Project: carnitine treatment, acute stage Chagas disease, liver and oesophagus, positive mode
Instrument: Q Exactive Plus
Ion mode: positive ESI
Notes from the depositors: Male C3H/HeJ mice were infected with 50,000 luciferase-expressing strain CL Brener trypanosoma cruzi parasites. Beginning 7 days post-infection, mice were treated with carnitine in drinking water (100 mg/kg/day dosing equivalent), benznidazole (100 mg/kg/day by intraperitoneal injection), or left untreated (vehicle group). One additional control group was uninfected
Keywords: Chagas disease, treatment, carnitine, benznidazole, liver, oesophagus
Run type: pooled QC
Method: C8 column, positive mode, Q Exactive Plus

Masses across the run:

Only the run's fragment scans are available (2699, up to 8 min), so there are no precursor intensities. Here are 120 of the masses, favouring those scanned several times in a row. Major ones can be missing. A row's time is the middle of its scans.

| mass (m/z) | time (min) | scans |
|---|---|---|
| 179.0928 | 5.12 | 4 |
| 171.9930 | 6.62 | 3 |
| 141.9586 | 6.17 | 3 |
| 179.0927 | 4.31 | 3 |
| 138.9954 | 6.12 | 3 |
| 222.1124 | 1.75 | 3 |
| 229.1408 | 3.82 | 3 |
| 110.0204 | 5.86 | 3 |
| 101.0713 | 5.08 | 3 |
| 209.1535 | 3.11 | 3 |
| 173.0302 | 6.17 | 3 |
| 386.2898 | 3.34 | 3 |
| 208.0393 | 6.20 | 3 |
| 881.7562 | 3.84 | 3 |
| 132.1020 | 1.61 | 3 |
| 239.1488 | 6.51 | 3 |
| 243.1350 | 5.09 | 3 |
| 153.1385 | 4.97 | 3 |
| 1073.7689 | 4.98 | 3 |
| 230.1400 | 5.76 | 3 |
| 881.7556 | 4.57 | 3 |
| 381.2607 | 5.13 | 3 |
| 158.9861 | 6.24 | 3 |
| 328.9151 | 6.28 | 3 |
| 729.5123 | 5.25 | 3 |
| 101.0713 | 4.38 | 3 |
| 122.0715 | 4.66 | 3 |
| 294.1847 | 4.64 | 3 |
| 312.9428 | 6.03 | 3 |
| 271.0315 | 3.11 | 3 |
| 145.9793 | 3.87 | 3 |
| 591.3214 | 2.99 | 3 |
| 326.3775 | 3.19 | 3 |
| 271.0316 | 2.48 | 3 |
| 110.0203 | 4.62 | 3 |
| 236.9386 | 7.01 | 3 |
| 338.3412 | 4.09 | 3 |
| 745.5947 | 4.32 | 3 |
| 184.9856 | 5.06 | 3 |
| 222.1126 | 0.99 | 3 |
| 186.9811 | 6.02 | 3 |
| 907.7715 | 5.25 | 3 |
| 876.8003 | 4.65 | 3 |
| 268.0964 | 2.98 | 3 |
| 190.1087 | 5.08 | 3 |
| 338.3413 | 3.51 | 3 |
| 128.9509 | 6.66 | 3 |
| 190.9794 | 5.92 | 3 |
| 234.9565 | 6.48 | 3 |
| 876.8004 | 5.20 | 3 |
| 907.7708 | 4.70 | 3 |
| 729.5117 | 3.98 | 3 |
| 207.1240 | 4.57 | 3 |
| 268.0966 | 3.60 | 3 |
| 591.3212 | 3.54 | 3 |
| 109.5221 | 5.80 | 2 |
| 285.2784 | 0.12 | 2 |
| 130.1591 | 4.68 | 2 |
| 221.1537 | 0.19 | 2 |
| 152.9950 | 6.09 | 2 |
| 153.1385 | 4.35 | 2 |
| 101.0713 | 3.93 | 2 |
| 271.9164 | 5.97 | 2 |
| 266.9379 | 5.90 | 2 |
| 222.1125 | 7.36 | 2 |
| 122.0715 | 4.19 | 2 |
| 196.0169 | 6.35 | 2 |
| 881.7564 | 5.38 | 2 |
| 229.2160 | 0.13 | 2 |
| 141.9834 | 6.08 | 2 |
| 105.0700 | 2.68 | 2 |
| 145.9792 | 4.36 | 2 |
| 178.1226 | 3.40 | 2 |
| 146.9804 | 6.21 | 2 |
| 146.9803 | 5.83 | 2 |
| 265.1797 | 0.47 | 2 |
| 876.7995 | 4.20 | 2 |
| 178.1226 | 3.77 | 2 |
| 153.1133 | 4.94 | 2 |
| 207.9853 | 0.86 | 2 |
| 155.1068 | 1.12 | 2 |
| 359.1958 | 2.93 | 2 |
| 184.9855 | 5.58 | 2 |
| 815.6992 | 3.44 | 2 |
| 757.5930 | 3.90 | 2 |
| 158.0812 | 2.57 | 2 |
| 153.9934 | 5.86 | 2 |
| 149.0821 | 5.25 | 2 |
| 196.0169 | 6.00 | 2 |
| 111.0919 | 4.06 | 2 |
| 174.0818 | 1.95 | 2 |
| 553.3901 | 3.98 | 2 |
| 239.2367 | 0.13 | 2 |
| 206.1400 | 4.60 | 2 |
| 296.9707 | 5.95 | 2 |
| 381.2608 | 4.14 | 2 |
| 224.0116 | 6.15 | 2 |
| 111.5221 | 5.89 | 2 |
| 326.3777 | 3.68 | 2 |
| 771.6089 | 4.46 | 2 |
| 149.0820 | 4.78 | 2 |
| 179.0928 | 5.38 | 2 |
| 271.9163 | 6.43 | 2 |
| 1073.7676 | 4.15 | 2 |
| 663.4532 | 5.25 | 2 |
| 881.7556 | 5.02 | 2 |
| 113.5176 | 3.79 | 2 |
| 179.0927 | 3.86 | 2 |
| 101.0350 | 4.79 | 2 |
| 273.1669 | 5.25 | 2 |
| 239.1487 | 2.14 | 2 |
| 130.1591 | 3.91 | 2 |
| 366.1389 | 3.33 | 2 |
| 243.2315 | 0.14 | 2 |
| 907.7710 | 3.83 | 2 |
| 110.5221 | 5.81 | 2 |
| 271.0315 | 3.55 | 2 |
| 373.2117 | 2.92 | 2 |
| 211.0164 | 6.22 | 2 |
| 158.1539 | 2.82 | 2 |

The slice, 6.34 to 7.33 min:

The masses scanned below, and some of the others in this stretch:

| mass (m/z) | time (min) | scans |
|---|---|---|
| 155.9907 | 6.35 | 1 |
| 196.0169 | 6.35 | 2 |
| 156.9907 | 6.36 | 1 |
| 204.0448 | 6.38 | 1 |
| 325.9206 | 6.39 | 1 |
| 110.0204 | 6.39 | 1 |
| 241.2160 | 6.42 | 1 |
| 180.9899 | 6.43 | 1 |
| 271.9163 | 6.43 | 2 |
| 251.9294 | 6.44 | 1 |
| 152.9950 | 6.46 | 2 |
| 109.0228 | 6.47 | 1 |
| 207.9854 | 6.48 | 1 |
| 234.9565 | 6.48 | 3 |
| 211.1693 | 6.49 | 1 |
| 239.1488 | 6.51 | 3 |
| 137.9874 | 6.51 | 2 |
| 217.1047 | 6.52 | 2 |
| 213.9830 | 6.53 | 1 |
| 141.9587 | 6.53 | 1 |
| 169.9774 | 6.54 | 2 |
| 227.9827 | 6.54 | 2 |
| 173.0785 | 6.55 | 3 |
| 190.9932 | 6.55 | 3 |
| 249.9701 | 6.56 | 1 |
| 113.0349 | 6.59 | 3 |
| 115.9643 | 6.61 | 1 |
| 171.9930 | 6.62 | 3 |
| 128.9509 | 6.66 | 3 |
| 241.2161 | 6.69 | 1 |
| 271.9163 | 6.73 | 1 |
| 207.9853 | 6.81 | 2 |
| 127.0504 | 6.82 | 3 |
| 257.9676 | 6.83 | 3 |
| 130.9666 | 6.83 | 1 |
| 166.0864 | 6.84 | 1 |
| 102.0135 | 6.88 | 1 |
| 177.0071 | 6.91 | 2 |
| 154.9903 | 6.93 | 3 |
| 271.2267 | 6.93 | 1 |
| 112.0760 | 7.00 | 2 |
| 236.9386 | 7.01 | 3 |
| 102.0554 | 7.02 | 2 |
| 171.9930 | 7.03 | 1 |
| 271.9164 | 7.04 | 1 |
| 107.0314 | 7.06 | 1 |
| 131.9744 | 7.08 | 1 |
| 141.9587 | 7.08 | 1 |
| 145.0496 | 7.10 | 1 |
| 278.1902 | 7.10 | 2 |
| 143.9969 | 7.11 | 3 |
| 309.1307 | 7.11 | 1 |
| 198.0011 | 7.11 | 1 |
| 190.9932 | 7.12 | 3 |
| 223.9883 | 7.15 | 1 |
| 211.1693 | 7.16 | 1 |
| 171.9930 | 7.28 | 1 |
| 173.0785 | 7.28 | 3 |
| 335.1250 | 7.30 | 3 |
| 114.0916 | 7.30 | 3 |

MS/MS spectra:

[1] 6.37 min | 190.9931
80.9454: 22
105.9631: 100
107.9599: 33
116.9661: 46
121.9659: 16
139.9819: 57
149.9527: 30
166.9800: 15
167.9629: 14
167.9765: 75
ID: Reads as inorganic or metal-containing ion.

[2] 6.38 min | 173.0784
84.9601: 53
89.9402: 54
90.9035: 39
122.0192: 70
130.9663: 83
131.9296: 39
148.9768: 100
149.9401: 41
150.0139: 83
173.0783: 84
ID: Unassigned.

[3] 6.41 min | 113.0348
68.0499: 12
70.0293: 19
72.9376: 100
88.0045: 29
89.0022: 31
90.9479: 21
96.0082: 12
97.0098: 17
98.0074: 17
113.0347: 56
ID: Assigned product ions: 96.0082 C4H2NO2+, 70.0293 C3H4NO+. Ion formula C4H5N2O2+; adduct and structure open. Much of the strong signal is not assigned to this ion.

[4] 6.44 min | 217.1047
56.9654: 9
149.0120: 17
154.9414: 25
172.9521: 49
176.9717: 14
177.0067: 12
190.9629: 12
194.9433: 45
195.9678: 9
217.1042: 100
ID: Reads as inorganic or metal-containing ion. This scan alone may not settle the call.

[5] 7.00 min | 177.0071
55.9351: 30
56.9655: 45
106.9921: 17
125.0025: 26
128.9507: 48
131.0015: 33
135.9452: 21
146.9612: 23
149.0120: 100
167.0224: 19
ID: Reads as metal adduct ion.

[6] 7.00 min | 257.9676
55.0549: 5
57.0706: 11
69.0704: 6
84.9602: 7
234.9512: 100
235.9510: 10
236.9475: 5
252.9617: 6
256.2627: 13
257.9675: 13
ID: Reads as inorganic or metal-containing ion. This scan alone may not settle the call.

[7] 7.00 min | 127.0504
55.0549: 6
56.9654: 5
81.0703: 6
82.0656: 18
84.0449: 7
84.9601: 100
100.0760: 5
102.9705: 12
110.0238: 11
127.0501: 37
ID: Fragment formulas: 110.0238 C5H4NO2+, 84.0449 C4H6NO+, 55.0549 C4H7+. C5H7N2O2+; most likely C5H6N2O2 as [M+H]+. No structure assigned. Much of the strong signal is not assigned to this ion.

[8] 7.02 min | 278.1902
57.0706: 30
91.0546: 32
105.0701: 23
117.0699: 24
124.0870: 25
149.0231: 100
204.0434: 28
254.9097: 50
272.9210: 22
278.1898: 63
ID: Assigned product ions: 117.0699 C9H9+, 105.0701 C8H9+, 91.0546 C7H7+, 57.0706 C4H9+. Ion formula C20H24N+; adduct and structure open. Much of the strong signal is not assigned to this ion.

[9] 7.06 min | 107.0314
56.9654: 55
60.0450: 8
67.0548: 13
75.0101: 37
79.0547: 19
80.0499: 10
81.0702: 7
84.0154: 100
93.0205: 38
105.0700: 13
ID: Unknown.

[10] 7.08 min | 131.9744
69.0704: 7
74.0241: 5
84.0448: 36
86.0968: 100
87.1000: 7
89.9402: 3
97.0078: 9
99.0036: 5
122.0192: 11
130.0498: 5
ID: Unknown.

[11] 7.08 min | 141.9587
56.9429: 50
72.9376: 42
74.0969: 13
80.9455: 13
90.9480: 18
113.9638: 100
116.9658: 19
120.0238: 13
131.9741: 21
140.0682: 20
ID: Probably not a sample metabolite as such: iron adduct ion, FeC3H4NO2+.

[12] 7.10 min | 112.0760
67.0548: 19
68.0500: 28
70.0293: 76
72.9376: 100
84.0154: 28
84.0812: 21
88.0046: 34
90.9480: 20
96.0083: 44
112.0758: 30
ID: Tentative composition C6H10NO+. This ion alone may not settle the call. Much of the strong signal is not assigned to this ion.

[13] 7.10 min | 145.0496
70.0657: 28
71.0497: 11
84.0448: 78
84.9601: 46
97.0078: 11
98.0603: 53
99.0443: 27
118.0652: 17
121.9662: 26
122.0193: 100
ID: Neutral losses: CH2O2 to 99.0443, C2H2O3 to 71.0497. Small ions: 99.0443 C5H7O2+, 84.0448 C4H6NO+, 71.0497 C4H7O+. Often a marker: 84.0448 (glutamate or glutamine fragment); isomers are possible.

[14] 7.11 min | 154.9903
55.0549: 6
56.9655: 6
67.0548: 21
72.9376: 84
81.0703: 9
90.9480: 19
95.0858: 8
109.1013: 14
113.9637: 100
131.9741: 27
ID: Probably not a sample metabolite as such: iron adduct ion, FeC4H7N2O+.

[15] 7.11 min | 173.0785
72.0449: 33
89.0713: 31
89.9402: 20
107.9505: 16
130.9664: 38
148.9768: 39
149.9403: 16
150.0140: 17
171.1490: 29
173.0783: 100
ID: Unknown.

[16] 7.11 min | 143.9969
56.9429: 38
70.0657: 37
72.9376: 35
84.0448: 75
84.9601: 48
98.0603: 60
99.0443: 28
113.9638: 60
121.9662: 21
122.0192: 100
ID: Unassigned.

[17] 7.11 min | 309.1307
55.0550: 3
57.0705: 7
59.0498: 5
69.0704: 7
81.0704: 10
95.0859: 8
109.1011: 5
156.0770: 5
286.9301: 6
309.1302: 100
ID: Fragments: 95.0859 C7H11+, 81.0704 C6H9+. Tentative composition C14H22NaO6+.

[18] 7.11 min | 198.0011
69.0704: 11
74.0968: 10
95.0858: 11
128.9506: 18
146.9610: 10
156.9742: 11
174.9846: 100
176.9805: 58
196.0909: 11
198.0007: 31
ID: Unassigned.

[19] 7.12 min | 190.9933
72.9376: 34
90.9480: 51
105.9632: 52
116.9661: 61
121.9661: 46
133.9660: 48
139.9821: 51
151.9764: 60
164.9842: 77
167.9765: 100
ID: Reads as inorganic or metal-containing ion.

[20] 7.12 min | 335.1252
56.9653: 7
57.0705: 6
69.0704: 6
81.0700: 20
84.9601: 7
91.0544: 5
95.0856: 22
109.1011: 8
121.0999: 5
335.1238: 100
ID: Peaks explained: 109.1011 C8H13+, 95.0856 C7H11+, 91.0544 C7H7+, 81.0700 C6H9+, 69.0704 C5H9+, 57.0705 C4H9+. C19H20NaO4+; most likely C19H20O4 as [M+Na]+. No structure assigned.

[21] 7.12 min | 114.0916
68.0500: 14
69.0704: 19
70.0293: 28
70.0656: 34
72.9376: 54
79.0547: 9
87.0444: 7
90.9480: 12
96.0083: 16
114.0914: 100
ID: Peaks explained: 70.0656 C4H8N+, 70.0293 C3H4NO+, 69.0704 C5H9+. C6H12NO+; most likely C6H11NO as [M+H]+. No structure assigned.
Candidates, with the chance of each: Caprolactam, OC1=NCCCCC1 as [M+H]+: 0.13 | Aminocaproic acid, NCCCCCC(=O)O as [M+H-H2O]+: 0.04 | not listed: 0.83

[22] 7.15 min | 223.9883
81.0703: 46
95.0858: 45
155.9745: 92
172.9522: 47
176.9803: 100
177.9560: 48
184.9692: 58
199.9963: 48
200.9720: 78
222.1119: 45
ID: Reads as inorganic or metal-containing ion. This scan alone may not settle the call.

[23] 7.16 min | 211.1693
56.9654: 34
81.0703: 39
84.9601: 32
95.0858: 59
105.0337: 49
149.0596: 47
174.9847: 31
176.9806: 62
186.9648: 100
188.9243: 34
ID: Small ions: 95.0858 C7H11+, 81.0703 C6H9+.

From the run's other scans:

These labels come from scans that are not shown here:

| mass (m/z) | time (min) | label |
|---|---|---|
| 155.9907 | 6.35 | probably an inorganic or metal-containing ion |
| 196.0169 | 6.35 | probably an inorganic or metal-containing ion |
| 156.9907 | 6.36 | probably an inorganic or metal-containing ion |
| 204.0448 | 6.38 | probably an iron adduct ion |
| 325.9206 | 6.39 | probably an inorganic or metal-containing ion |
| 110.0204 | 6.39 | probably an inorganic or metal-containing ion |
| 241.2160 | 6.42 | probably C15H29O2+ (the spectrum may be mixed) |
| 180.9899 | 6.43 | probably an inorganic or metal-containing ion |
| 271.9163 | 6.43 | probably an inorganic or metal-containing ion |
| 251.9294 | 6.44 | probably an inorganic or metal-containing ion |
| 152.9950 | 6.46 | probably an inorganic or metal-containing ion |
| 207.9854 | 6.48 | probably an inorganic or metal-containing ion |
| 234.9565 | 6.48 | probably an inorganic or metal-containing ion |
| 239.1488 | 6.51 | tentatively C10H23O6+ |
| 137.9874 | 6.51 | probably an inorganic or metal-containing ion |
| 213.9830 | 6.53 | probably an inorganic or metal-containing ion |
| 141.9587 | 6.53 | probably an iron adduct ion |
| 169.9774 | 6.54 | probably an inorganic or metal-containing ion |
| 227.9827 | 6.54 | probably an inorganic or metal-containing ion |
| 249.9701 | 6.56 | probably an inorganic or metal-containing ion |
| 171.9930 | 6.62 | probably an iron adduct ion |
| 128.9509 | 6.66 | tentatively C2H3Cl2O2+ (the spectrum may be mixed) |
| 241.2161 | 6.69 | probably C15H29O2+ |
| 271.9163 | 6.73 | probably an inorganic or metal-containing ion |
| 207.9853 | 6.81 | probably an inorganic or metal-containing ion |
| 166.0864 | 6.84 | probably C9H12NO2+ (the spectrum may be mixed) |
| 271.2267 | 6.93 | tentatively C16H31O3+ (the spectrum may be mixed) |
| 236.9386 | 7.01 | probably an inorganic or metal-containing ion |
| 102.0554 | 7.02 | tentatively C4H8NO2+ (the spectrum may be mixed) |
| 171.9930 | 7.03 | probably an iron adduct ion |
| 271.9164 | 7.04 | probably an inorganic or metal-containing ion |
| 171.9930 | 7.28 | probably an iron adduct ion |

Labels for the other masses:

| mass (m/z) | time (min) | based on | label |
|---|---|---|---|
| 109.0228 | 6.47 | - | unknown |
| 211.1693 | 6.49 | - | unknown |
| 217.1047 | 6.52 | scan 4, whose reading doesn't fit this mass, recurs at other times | unknown (perhaps background, or a peak's tail) |
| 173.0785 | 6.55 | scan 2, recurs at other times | unknown (perhaps background, or a peak's tail) |
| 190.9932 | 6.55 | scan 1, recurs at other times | probably an inorganic or metal-containing ion (perhaps background, or a peak's tail) |
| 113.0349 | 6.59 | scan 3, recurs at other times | probably C4H5N2O2+ (the spectrum may be mixed) (perhaps background, or a peak's tail) |
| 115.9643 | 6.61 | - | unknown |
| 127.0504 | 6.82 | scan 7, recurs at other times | probably C5H6N2O2 [M+H]+ (the spectrum may be mixed) (perhaps background, or a peak's tail) |
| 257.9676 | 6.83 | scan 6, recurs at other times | probably an inorganic or metal-containing ion (perhaps background, or a peak's tail) |
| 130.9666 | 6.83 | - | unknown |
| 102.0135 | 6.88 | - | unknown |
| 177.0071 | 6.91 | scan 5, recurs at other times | probably a metal adduct ion (perhaps background, or a peak's tail) |
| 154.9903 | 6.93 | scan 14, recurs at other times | probably an iron adduct ion (perhaps background, or a peak's tail) |
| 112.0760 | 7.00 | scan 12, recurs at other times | tentatively C6H10NO+ (the spectrum may be mixed) (perhaps background, or a peak's tail) |
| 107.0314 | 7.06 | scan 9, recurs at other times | unknown (perhaps background, or a peak's tail) |
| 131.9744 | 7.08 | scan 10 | unknown |
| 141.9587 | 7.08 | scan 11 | probably an iron adduct ion |
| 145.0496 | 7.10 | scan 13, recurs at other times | unknown (perhaps background, or a peak's tail) |
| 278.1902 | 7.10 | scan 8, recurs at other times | probably C20H24N+ (the spectrum may be mixed) (perhaps background, or a peak's tail) |
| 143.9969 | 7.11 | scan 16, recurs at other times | unknown (perhaps background, or a peak's tail) |
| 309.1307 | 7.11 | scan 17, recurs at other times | tentatively C14H22NaO6+ (perhaps background, or a peak's tail) |
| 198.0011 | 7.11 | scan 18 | unknown |
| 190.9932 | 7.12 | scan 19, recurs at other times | probably an inorganic or metal-containing ion (perhaps background, or a peak's tail) |
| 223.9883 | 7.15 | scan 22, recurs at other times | probably an inorganic or metal-containing ion (perhaps background, or a peak's tail) |
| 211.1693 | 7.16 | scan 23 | unknown |
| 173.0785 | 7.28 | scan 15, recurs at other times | unknown (perhaps background, or a peak's tail) |
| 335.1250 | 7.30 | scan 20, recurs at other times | probably C19H20O4 [M+Na]+ (perhaps background, or a peak's tail) |
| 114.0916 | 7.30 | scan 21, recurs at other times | probably C6H11NO [M+H]+ (perhaps background, or a peak's tail) |